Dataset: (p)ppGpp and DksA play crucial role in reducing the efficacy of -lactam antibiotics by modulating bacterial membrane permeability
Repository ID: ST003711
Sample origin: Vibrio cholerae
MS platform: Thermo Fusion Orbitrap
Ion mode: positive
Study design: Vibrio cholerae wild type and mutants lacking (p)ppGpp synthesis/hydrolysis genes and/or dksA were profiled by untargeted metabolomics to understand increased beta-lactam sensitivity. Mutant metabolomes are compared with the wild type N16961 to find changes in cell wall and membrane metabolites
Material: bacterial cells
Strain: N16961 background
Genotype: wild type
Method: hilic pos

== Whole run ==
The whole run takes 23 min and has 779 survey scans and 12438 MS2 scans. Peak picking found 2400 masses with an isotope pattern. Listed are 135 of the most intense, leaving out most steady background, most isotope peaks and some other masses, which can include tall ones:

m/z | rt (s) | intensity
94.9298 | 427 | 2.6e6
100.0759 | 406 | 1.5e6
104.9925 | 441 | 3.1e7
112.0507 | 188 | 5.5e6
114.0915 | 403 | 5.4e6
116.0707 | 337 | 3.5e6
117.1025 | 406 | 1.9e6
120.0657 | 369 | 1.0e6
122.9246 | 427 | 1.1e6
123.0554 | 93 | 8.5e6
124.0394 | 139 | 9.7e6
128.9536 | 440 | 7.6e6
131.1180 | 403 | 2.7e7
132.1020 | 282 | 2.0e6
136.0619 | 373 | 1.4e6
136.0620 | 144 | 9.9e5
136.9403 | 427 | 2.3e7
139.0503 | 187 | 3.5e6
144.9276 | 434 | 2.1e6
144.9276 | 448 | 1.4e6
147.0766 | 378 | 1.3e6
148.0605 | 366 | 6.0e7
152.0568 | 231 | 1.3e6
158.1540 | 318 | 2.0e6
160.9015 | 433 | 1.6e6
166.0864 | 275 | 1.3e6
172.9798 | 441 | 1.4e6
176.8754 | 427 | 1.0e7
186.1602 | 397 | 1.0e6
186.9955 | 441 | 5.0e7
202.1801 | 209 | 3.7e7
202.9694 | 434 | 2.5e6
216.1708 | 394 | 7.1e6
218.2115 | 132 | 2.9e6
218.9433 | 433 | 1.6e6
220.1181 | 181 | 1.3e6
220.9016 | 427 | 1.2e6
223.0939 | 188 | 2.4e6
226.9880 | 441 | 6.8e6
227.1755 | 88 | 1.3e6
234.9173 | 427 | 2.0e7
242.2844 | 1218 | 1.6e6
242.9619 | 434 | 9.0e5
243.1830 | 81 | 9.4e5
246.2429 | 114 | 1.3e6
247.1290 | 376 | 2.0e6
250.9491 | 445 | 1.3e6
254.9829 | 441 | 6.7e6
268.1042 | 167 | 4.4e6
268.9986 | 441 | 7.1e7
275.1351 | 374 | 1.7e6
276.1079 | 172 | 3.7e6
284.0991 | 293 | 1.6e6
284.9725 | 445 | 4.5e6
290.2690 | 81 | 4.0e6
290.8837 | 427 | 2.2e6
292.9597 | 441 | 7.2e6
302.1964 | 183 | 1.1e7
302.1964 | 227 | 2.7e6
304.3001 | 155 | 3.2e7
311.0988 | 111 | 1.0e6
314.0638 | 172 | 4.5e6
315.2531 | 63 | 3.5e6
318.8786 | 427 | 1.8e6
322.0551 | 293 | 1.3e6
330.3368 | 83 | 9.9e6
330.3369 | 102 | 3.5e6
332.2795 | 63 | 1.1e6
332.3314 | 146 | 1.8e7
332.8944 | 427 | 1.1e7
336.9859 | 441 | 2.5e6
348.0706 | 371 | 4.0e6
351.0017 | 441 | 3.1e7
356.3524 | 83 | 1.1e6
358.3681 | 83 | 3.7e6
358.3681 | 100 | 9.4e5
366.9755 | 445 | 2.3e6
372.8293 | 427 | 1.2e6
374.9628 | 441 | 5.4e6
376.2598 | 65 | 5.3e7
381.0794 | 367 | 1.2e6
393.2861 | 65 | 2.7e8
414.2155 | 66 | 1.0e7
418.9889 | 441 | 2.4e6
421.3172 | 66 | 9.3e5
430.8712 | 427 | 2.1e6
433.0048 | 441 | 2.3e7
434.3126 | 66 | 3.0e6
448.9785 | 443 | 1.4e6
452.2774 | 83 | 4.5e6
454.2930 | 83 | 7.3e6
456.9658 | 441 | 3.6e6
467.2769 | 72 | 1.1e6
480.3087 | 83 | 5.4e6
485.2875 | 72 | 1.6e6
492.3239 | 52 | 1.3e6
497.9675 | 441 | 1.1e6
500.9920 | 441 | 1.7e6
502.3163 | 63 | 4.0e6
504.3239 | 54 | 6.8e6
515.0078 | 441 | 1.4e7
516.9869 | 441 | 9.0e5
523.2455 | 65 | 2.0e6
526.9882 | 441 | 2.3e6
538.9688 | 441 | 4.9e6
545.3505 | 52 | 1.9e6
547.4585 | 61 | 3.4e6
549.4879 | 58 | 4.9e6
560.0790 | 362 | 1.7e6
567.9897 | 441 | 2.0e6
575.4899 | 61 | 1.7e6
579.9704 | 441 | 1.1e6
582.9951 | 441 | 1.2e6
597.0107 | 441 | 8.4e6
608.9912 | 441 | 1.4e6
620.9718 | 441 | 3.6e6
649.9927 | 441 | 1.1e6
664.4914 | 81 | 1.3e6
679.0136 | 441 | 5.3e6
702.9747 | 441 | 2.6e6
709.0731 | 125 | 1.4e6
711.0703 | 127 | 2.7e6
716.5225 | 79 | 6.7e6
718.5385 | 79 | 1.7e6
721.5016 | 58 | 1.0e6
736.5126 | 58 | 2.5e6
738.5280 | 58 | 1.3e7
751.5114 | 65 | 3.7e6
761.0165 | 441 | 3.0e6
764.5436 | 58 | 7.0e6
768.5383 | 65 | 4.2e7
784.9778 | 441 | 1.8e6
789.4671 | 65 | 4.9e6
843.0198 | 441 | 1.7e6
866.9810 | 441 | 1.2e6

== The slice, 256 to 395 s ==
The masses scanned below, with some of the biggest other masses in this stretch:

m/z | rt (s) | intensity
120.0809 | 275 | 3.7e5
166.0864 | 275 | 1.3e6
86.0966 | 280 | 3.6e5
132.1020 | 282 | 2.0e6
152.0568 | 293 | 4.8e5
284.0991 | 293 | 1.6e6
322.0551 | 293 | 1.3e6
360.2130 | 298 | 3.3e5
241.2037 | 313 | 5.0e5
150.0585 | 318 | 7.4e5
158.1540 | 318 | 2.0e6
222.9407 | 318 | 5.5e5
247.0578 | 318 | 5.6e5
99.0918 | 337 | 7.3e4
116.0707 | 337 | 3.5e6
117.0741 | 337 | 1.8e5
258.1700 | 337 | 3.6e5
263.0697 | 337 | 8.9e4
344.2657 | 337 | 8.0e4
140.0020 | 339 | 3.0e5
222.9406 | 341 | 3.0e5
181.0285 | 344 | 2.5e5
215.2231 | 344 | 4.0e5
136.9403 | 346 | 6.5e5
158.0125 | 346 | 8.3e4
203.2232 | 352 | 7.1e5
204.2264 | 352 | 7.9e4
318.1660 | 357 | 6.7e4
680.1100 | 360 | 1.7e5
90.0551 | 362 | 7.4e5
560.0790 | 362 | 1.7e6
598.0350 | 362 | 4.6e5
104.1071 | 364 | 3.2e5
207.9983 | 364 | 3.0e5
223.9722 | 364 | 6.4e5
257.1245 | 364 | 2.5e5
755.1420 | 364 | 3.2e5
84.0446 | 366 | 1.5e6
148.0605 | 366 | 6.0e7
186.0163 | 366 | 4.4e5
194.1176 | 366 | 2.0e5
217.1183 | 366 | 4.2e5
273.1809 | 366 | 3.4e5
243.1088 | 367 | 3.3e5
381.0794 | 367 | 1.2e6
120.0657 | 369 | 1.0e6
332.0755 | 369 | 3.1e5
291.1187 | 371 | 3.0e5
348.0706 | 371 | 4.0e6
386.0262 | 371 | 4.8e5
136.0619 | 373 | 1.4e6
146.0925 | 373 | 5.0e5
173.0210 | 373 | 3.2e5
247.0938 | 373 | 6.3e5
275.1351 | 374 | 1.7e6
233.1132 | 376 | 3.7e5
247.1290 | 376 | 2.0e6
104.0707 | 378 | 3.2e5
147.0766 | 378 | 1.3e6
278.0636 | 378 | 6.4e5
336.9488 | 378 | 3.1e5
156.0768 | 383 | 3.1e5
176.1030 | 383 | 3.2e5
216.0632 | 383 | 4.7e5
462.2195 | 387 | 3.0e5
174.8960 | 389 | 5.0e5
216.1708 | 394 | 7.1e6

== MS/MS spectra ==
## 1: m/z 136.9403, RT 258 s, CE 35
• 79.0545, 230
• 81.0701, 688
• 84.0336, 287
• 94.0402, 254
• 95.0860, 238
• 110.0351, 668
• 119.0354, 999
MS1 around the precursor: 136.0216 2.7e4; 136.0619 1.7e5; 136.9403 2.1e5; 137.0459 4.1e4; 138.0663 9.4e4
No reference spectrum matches. No formula scored well.

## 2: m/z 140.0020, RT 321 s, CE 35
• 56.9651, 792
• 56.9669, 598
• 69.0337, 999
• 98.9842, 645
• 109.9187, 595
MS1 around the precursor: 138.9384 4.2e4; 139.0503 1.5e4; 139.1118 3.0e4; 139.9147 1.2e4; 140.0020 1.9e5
Reads as inorganic or metal-containing ion. Estimated probability 0.65.

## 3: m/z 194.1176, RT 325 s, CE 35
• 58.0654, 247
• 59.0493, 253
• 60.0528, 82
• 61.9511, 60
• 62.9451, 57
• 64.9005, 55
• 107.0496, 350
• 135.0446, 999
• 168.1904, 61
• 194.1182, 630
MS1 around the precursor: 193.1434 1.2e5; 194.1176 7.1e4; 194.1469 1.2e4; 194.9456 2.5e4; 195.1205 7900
Likely formula C11H16NO2 ([M]+, ion C11H16NO2+). Estimated probability 0.85.
Peak assignments: 194.1182 C11H16NO2+ precursor; 135.0446 C8H7O2+; 107.0496 C7H7O+; 59.0493 C3H7O+; 58.0654 C3H8N+
Possible structures for C11H16NO2 [M]+ (probability): (4-carboxyphenyl)methyl-trimethylazanium, C[N+](C)(C)Cc1ccc(C(=O)O)cc1, p=55%; (3-carboxyphenyl)methyl-trimethylazanium, C[N+](C)(C)Cc1cccc(C(=O)O)c1, p=6%; other, p=39%

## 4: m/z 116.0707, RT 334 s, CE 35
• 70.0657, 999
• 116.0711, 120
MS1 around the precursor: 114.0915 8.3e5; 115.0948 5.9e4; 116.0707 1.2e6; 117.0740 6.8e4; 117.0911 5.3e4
Likely formula C5H9NO2 ([M+H]+, ion C5H10NO2+). A better scan would help confirm this. Estimated probability 0.73.
Peak assignments: 116.0711 C5H10NO2+ precursor; 70.0657 C4H8N+
Possible structures for C5H9NO2 [M+H]+ (probability): Proline, O=C(O)C1CCCN1, p=32%; Allylglycine, C=CCC(N)C(=O)O, p=3%; other, p=65%

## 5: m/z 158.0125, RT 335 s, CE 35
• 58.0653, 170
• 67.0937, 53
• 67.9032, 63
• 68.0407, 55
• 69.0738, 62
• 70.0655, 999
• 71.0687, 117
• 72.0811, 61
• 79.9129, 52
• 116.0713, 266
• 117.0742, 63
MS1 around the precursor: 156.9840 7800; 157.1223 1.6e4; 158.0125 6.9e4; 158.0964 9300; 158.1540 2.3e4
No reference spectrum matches. No formula scored well.

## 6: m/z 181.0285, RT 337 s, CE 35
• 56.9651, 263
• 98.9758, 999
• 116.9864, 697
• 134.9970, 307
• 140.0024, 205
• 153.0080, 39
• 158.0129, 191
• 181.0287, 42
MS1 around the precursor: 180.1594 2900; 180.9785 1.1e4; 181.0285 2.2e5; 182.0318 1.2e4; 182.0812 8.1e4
Reads as inorganic or metal-containing ion. Estimated probability 0.80.

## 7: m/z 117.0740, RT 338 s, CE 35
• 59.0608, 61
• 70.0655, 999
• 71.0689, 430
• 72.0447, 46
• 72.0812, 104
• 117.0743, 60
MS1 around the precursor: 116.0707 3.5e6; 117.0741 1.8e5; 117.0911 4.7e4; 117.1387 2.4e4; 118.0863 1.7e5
Likely formula C5H9NO2 ([M+H]+, ion C5H10NO2+). What was isolated is the M+1 isotope of that ion. Estimated probability 0.73.

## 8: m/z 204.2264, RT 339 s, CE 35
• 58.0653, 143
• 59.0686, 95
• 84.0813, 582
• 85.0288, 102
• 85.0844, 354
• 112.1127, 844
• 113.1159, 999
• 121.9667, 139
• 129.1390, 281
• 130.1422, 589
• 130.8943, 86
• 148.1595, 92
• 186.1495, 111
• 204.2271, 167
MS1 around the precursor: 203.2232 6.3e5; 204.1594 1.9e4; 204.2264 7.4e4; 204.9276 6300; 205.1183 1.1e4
Ion formula C10H27N4+; adduct and structure open. What was isolated is the M+1 isotope of that ion.

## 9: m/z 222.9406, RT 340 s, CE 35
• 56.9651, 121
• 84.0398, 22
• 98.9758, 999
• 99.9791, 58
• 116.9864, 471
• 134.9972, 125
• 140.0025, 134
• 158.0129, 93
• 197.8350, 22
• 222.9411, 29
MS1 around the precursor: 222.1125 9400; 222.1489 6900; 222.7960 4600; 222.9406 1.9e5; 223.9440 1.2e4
Reads as inorganic or metal-containing ion. Estimated probability 0.80.

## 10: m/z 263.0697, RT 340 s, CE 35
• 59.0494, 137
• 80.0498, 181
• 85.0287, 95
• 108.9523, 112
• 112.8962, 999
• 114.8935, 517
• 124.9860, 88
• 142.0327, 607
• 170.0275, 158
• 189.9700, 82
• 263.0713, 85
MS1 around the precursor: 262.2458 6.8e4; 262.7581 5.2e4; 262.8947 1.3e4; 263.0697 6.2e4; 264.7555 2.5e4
Tentative composition C9H15N2O5S+. Some main peaks are unassigned, so the spectrum may be mixed. The spectrum may be mixed.

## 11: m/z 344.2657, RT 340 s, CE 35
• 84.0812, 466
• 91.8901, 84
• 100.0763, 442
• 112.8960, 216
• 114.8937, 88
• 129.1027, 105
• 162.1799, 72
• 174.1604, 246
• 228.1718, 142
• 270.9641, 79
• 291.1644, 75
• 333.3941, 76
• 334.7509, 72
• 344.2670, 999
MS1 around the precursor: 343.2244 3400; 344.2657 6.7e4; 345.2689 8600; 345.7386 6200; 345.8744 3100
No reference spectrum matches. Candidate ion formulas, none certain: C16H34N5O3+, score 0.41. Fragments with one fitting formula: 174.1604 C8H20N3O+, 129.1027 C6H13N2O+, 100.0763 C5H10NO+, 84.0812 C5H10N+. Commonly read as 84.0812 (lysine or pipecolate immonium), though other structures fit.

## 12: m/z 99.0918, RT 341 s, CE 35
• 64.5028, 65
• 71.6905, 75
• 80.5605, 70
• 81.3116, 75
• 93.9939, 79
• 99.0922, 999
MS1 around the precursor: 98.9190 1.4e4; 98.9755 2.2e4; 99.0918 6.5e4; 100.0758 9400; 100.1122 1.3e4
Ion formula C5H11N2+; adduct and structure open. A better scan would help confirm this.

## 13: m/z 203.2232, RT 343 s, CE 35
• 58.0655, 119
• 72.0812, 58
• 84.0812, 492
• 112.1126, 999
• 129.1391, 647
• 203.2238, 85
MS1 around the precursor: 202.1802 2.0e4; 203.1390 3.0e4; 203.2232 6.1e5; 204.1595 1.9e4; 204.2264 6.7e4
Level 2: Spermine | C10H26N4 | [M+H]+ | NCCCNCCCCNCCCN A positional isomer or stereoisomer could give the same spectrum.
Peak assignments: 203.2238 C10H27N4+ precursor; 129.1391 C7H17N2+ from *CCCCNCCCN; 84.0812 C5H10N+; 72.0812 C4H10N+; 58.0655 C3H8N+

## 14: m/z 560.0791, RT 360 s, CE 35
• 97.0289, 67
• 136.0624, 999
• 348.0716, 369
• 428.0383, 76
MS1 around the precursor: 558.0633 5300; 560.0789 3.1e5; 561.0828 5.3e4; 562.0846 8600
Adenosine 5'-diphosphoribose, Nc1ncnc2c1ncn2C1OC(COP(=O)(O)OP(=O)(O)OCC(O)C(O)C(O)C=O)C(O)C1O or a close isomer (C15H23N5O14P2, [M+H]+). Estimated probability 1.00. Likely class: Purine nucleotides.
Peak assignments: 428.0383 C10H16N5O10P2+; 136.0624 C5H6N5+; 97.0289 C5H5O2+
Possible structures for C15H23N5O14P2 [M+H]+ (probability): Adenosine 5'-diphosphoribose, Nc1ncnc2c1ncn2C1OC(COP(=O)(O)OP(=O)(O)OCC2OC(O)C(O)C2O)C(O)C1O, p=13%; other, p=87%

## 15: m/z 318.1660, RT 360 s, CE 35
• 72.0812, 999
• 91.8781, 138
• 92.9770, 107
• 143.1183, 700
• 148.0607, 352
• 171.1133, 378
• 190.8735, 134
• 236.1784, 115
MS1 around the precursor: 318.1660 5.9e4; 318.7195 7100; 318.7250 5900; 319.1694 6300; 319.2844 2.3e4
Likely formula C13H23N3O6 ([M+H]+, ion C13H24N3O6+). Estimated probability 0.97.
Peak assignments: 171.1133 C8H15N2O2+; 148.0607 C5H10NO4+; 143.1183 C7H15N2O+; 72.0812 C4H10N+
Possible structures for C13H23N3O6 [M+H]+ (probability): Ala-Val-Glu, CC(N)C(=O)NC(C(=O)NC(CCC(=O)O)C(=O)O)C(C)C, p=47%; other, p=53%

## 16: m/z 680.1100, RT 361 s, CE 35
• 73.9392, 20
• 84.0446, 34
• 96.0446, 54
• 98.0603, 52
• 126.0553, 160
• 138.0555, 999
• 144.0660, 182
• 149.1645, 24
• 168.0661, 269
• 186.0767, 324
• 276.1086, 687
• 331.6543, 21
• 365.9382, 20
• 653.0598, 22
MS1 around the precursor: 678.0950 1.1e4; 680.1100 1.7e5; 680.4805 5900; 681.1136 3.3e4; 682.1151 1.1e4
Likely formula C20H31N3O19P2 ([M+H]+, ion C20H32N3O19P2+). Estimated probability 0.97.
Peak assignments: 186.0767 C8H12NO4+; 168.0661 C8H10NO3+; 144.0660 C6H10NO3+; 138.0555 C7H8NO2+; 126.0553 C6H8NO2+; 98.0603 C5H8NO+; 96.0446 C5H6NO+
Possible structures for C20H31N3O19P2 [M+H]+ (probability): UDP-N-acetylmuramic acid, CC(=O)NC1C(OP(=O)(O)OP(=O)(O)OCC2OC(n3ccc(=O)[nH]c3=O)C(O)C2O)OC(CO)C(O)C1OC(C)C(=O)O, p=46%; CC(=O)NC1C(OP(=O)(O)OP(=O)(O)OCC2OC(n3ccc(=O)[nH]c3=O)C(O)C2O)OC(CO)C(O)C1OC(=O)CCO, p=7%; other, p=47%

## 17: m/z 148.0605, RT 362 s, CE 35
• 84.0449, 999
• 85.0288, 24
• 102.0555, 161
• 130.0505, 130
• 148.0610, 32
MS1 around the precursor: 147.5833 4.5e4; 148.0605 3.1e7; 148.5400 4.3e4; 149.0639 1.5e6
C5H9NO4, seen as [M+H]+; assigned to glutamic acid, NC(CCC(=O)O)C(=O)O. Estimated probability 0.94.
Peak assignments: 148.0610 C5H10NO4+ precursor; 130.0505 C5H8NO3+; 102.0555 C4H8NO2+; 84.0449 C4H6NO+
Possible structures for C5H9NO4 [M+H]+ (probability): glutamic acid, NC(CCC(=O)O)C(=O)O, p=94%; other, p=6%

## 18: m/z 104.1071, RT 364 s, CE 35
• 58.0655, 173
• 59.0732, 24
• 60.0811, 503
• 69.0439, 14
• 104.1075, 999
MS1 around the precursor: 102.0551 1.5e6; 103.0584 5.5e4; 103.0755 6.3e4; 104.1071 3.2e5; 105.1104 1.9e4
C5H14NO, seen as [M]+; assigned to Choline, C[N+](C)(C)CCO. Estimated probability 0.93.
Peak assignments: 104.1075 C5H14NO+ precursor; 60.0811 C3H10N+ protonated trimethylamine; 58.0655 C3H8N+ dimethyliminium
Possible structures for C5H14NO [M]+ (probability): Choline, C[N+](C)(C)CCO, p=93%; other, p=7%

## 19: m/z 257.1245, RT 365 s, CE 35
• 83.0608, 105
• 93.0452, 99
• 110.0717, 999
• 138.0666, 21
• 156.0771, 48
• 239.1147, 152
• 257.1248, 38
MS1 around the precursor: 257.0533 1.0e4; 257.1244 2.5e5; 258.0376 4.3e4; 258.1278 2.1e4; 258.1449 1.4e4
Likely formula C10H16N4O4 ([M+H]+, ion C10H17N4O4+). Estimated probability 0.99.
Peak assignments: 257.1248 C10H17N4O4+ precursor; 239.1147 C10H15N4O3+; 156.0771 C6H10N3O2+; 110.0717 C5H8N3+; 93.0452 C5H5N2+; 83.0608 C4H7N2+
Possible structures for C10H16N4O4 [M+H]+ (probability): Histidylthreonine, CC(O)C(NC(=O)C(N)Cc1c[nH]cn1)C(=O)O, p=42%; Thr-His, CC(O)C(N)C(=O)NC(Cc1cnc[nH]1)C(=O)O, p=7%; other, p=51%

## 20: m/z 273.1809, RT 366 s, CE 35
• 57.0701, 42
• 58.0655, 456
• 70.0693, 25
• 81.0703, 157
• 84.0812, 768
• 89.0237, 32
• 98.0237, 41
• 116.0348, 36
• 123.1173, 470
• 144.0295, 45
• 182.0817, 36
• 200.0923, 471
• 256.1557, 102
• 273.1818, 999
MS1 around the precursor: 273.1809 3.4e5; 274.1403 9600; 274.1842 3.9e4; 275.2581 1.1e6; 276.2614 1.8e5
Likely formula C13H24N2O4 ([M+H]+, ion C13H25N2O4+). Estimated probability 0.96.
Peak assignments: 273.1818 C13H25N2O4+ precursor; 256.1557 C13H22NO4+; 200.0923 C9H14NO4+; 144.0295 C5H6NO4+; 123.1173 C9H15+; 116.0348 C4H6NO3+; 98.0237 C4H4NO2+; 89.0237 C3H5O3+; 84.0812 C5H10N+; 81.0703 C6H9+; 58.0655 C3H8N+; 57.0701 C4H9+
Possible structures for C13H24N2O4 [M+H]+ (probability): CC1(C)CC(NC(=O)COCC(=O)O)CC(C)(C)N1, p=18%; other, p=82%

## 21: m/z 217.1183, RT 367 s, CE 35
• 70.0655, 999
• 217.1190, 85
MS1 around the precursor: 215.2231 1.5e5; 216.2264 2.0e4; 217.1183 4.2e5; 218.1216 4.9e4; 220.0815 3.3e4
Likely formula C9H16N2O4 ([M+H]+, ion C9H17N2O4+). Estimated probability 0.99. Likely class: Carboxylic acids and derivatives.
Peak assignments: 217.1190 C9H17N2O4+ precursor; 70.0655 C4H8N+
Possible structures for C9H16N2O4 [M+H]+ (probability): prolylthreonine, CC(O)C(NC(=O)C1CCCN1)C(=O)O, p=47%; H-thr-pro-oh, CC(O)C(N)C(=O)N1CCCC1C(=O)O, p=4%; other, p=49%

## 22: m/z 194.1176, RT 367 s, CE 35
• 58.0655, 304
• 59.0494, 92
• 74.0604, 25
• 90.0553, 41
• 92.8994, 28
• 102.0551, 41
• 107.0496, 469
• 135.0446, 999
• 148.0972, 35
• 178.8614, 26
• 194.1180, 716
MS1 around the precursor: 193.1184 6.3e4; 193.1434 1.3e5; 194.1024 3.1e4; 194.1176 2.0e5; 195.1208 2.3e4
Likely formula C11H16NO2 ([M]+, ion C11H16NO2+). Estimated probability 0.86.
Peak assignments: 194.1180 C11H16NO2+ precursor; 135.0446 C8H7O2+; 107.0496 C7H7O+; 102.0551 C4H8NO2+; 90.0553 C3H8NO2+; 59.0494 C3H7O+; 58.0655 C3H8N+
Possible structures for C11H16NO2 [M]+ (probability): (4-carboxyphenyl)methyl-trimethylazanium, C[N+](C)(C)Cc1ccc(C(=O)O)cc1, p=56%; (3-carboxyphenyl)methyl-trimethylazanium, C[N+](C)(C)Cc1cccc(C(=O)O)c1, p=6%; other, p=38%

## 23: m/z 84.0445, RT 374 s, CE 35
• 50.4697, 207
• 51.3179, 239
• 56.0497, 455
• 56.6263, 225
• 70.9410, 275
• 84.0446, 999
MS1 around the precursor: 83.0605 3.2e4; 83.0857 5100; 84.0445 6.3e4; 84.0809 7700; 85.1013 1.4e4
Appears at about the same time as scan 17, whose fragments include this mass, so it may be a piece formed before the scan. From this scan alone: Ion formula C4H6NO+; adduct and structure open. May be an in-source fragment.

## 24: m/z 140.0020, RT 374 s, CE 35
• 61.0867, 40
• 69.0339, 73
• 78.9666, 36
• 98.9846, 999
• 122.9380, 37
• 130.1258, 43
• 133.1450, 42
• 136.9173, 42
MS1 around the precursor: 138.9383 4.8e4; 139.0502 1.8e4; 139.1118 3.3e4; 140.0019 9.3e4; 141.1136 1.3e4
Reads as inorganic or metal-containing ion. Estimated probability 0.65.

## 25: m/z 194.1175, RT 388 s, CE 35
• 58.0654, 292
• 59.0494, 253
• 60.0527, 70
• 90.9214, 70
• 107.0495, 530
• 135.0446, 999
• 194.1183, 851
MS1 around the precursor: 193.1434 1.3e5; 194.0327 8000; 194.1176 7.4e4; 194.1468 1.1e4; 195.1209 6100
Likely formula C11H16NO2 ([M]+, ion C11H16NO2+). Estimated probability 0.85.
Peak assignments: 194.1183 C11H16NO2+ precursor; 135.0446 C8H7O2+; 107.0495 C7H7O+; 59.0494 C3H7O+; 58.0654 C3H8N+
Possible structures for C11H16NO2 [M]+ (probability): (4-carboxyphenyl)methyl-trimethylazanium, C[N+](C)(C)Cc1ccc(C(=O)O)cc1, p=55%; (3-carboxyphenyl)methyl-trimethylazanium, C[N+](C)(C)Cc1cccc(C(=O)O)c1, p=6%; other, p=39%

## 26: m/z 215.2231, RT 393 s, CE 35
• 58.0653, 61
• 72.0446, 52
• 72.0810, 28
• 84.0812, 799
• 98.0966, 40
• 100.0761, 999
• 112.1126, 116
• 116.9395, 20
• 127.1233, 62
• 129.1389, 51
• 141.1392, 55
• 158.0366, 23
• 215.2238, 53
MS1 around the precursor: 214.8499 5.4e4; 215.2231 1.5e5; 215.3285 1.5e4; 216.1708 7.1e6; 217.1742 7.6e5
Likely formula C11H26N4 ([M+H]+, ion C11H27N4+). Some main peaks are unassigned, so the spectrum may be mixed.

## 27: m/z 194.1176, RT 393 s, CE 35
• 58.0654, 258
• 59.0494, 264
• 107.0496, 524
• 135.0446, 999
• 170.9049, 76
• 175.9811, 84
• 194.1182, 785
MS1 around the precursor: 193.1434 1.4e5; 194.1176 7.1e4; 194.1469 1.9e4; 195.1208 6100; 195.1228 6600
Likely formula C11H16NO2 ([M]+, ion C11H16NO2+). Estimated probability 0.85.
Peak assignments: 194.1182 C11H16NO2+ precursor; 135.0446 C8H7O2+; 107.0496 C7H7O+; 59.0494 C3H7O+; 58.0654 C3H8N+
Possible structures for C11H16NO2 [M]+ (probability): (4-carboxyphenyl)methyl-trimethylazanium, C[N+](C)(C)Cc1ccc(C(=O)O)cc1, p=55%; (3-carboxyphenyl)methyl-trimethylazanium, C[N+](C)(C)Cc1cccc(C(=O)O)c1, p=6%; other, p=39%

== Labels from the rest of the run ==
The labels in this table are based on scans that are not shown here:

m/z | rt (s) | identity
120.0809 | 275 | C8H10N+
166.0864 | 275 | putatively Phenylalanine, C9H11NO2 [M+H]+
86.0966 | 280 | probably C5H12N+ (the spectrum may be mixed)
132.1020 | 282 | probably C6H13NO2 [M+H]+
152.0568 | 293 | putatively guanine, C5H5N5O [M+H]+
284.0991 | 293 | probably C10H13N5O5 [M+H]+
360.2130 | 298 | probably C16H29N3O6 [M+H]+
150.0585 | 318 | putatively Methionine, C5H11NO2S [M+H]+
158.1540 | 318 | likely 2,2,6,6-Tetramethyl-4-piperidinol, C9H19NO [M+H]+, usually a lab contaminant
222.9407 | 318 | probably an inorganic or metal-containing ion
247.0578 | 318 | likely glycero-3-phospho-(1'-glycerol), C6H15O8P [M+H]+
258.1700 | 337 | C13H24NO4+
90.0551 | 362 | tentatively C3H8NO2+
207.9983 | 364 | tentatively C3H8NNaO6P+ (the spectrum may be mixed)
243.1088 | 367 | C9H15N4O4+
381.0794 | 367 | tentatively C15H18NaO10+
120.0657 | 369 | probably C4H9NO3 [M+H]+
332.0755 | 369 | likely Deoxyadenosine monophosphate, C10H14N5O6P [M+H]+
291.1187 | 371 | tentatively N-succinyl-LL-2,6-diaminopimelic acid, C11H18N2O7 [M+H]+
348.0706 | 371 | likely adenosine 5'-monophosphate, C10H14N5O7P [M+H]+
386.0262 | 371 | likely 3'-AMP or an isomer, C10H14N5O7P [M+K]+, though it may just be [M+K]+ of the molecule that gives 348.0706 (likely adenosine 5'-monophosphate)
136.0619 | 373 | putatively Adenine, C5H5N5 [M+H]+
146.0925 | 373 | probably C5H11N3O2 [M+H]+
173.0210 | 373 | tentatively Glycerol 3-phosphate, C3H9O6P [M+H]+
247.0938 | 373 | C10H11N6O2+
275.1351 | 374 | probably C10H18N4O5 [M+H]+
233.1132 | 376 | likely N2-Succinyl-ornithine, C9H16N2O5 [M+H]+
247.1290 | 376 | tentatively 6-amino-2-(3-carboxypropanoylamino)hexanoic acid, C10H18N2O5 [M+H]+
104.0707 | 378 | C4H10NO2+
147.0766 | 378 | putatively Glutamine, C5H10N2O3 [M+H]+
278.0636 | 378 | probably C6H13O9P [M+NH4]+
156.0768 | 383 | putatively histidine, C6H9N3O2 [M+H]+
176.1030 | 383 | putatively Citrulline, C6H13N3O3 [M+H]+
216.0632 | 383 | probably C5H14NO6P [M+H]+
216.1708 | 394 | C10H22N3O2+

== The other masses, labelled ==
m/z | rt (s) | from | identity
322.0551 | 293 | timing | probably [M+K]+ of the molecule that gives 284.0991 (C10H13N5O5)
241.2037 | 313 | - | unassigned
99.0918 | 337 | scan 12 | probably C5H11N2+
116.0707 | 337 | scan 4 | probably C5H9NO2 [M+H]+
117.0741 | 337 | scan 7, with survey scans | probably an isotope peak of 116.0707
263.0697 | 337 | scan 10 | tentatively C9H15N2O5S+ (the spectrum may be mixed)
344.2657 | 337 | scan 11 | unassigned
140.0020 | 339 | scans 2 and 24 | probably an inorganic or metal-containing ion
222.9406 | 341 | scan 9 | probably an inorganic or metal-containing ion
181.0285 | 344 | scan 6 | probably an inorganic or metal-containing ion
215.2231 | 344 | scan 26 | probably C11H26N4 [M+H]+ (the spectrum may be mixed)
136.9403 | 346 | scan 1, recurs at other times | unassigned (perhaps background, or a peak's tail)
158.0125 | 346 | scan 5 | unassigned
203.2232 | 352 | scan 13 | putatively Spermine, C10H26N4 [M+H]+
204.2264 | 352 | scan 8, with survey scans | probably an isotope peak of 203.2232
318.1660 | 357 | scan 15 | probably C13H23N3O6 [M+H]+
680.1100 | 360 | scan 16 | probably C20H31N3O19P2 [M+H]+
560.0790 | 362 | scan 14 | Adenosine 5'-diphosphoribose or an isomer, C15H23N5O14P2 [M+H]+
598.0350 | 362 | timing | probably [M+K]+ of the molecule that gives 560.0790 (Adenosine 5'-diphosphoribose or an isomer)
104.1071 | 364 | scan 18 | Choline, C5H14NO [M]+
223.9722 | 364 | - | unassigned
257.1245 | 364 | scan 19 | probably C10H16N4O4 [M+H]+
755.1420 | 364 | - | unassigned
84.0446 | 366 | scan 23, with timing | C4H6NO+, probably an in-source fragment of the molecule that gives 148.0605 (glutamic acid)
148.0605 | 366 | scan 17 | glutamic acid, C5H9NO4 [M+H]+
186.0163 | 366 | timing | probably [M+K]+ of the molecule that gives 148.0605 (glutamic acid)
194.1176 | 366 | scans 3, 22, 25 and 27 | probably C11H16NO2 [M]+
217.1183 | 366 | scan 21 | probably C9H16N2O4 [M+H]+
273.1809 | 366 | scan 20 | probably C13H24N2O4 [M+H]+
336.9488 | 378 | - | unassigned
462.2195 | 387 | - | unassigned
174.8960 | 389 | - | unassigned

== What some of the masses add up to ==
- At 293 s, 2 masses probably come from one molecule, C10H13N5O5: 284.0991 [M+H]+ and 322.0551 [M+K]+.
- At 362 s, 2 masses probably come from one molecule, Adenosine 5'-diphosphoribose or an isomer (C15H23N5O14P2): 560.0790 [M+H]+ and 598.0350 [M+K]+.
- At 366 s, 3 masses probably come from one molecule, glutamic acid (C5H9NO4): 148.0605 [M+H]+, 186.0163 [M+K]+ and 84.0446 fragment.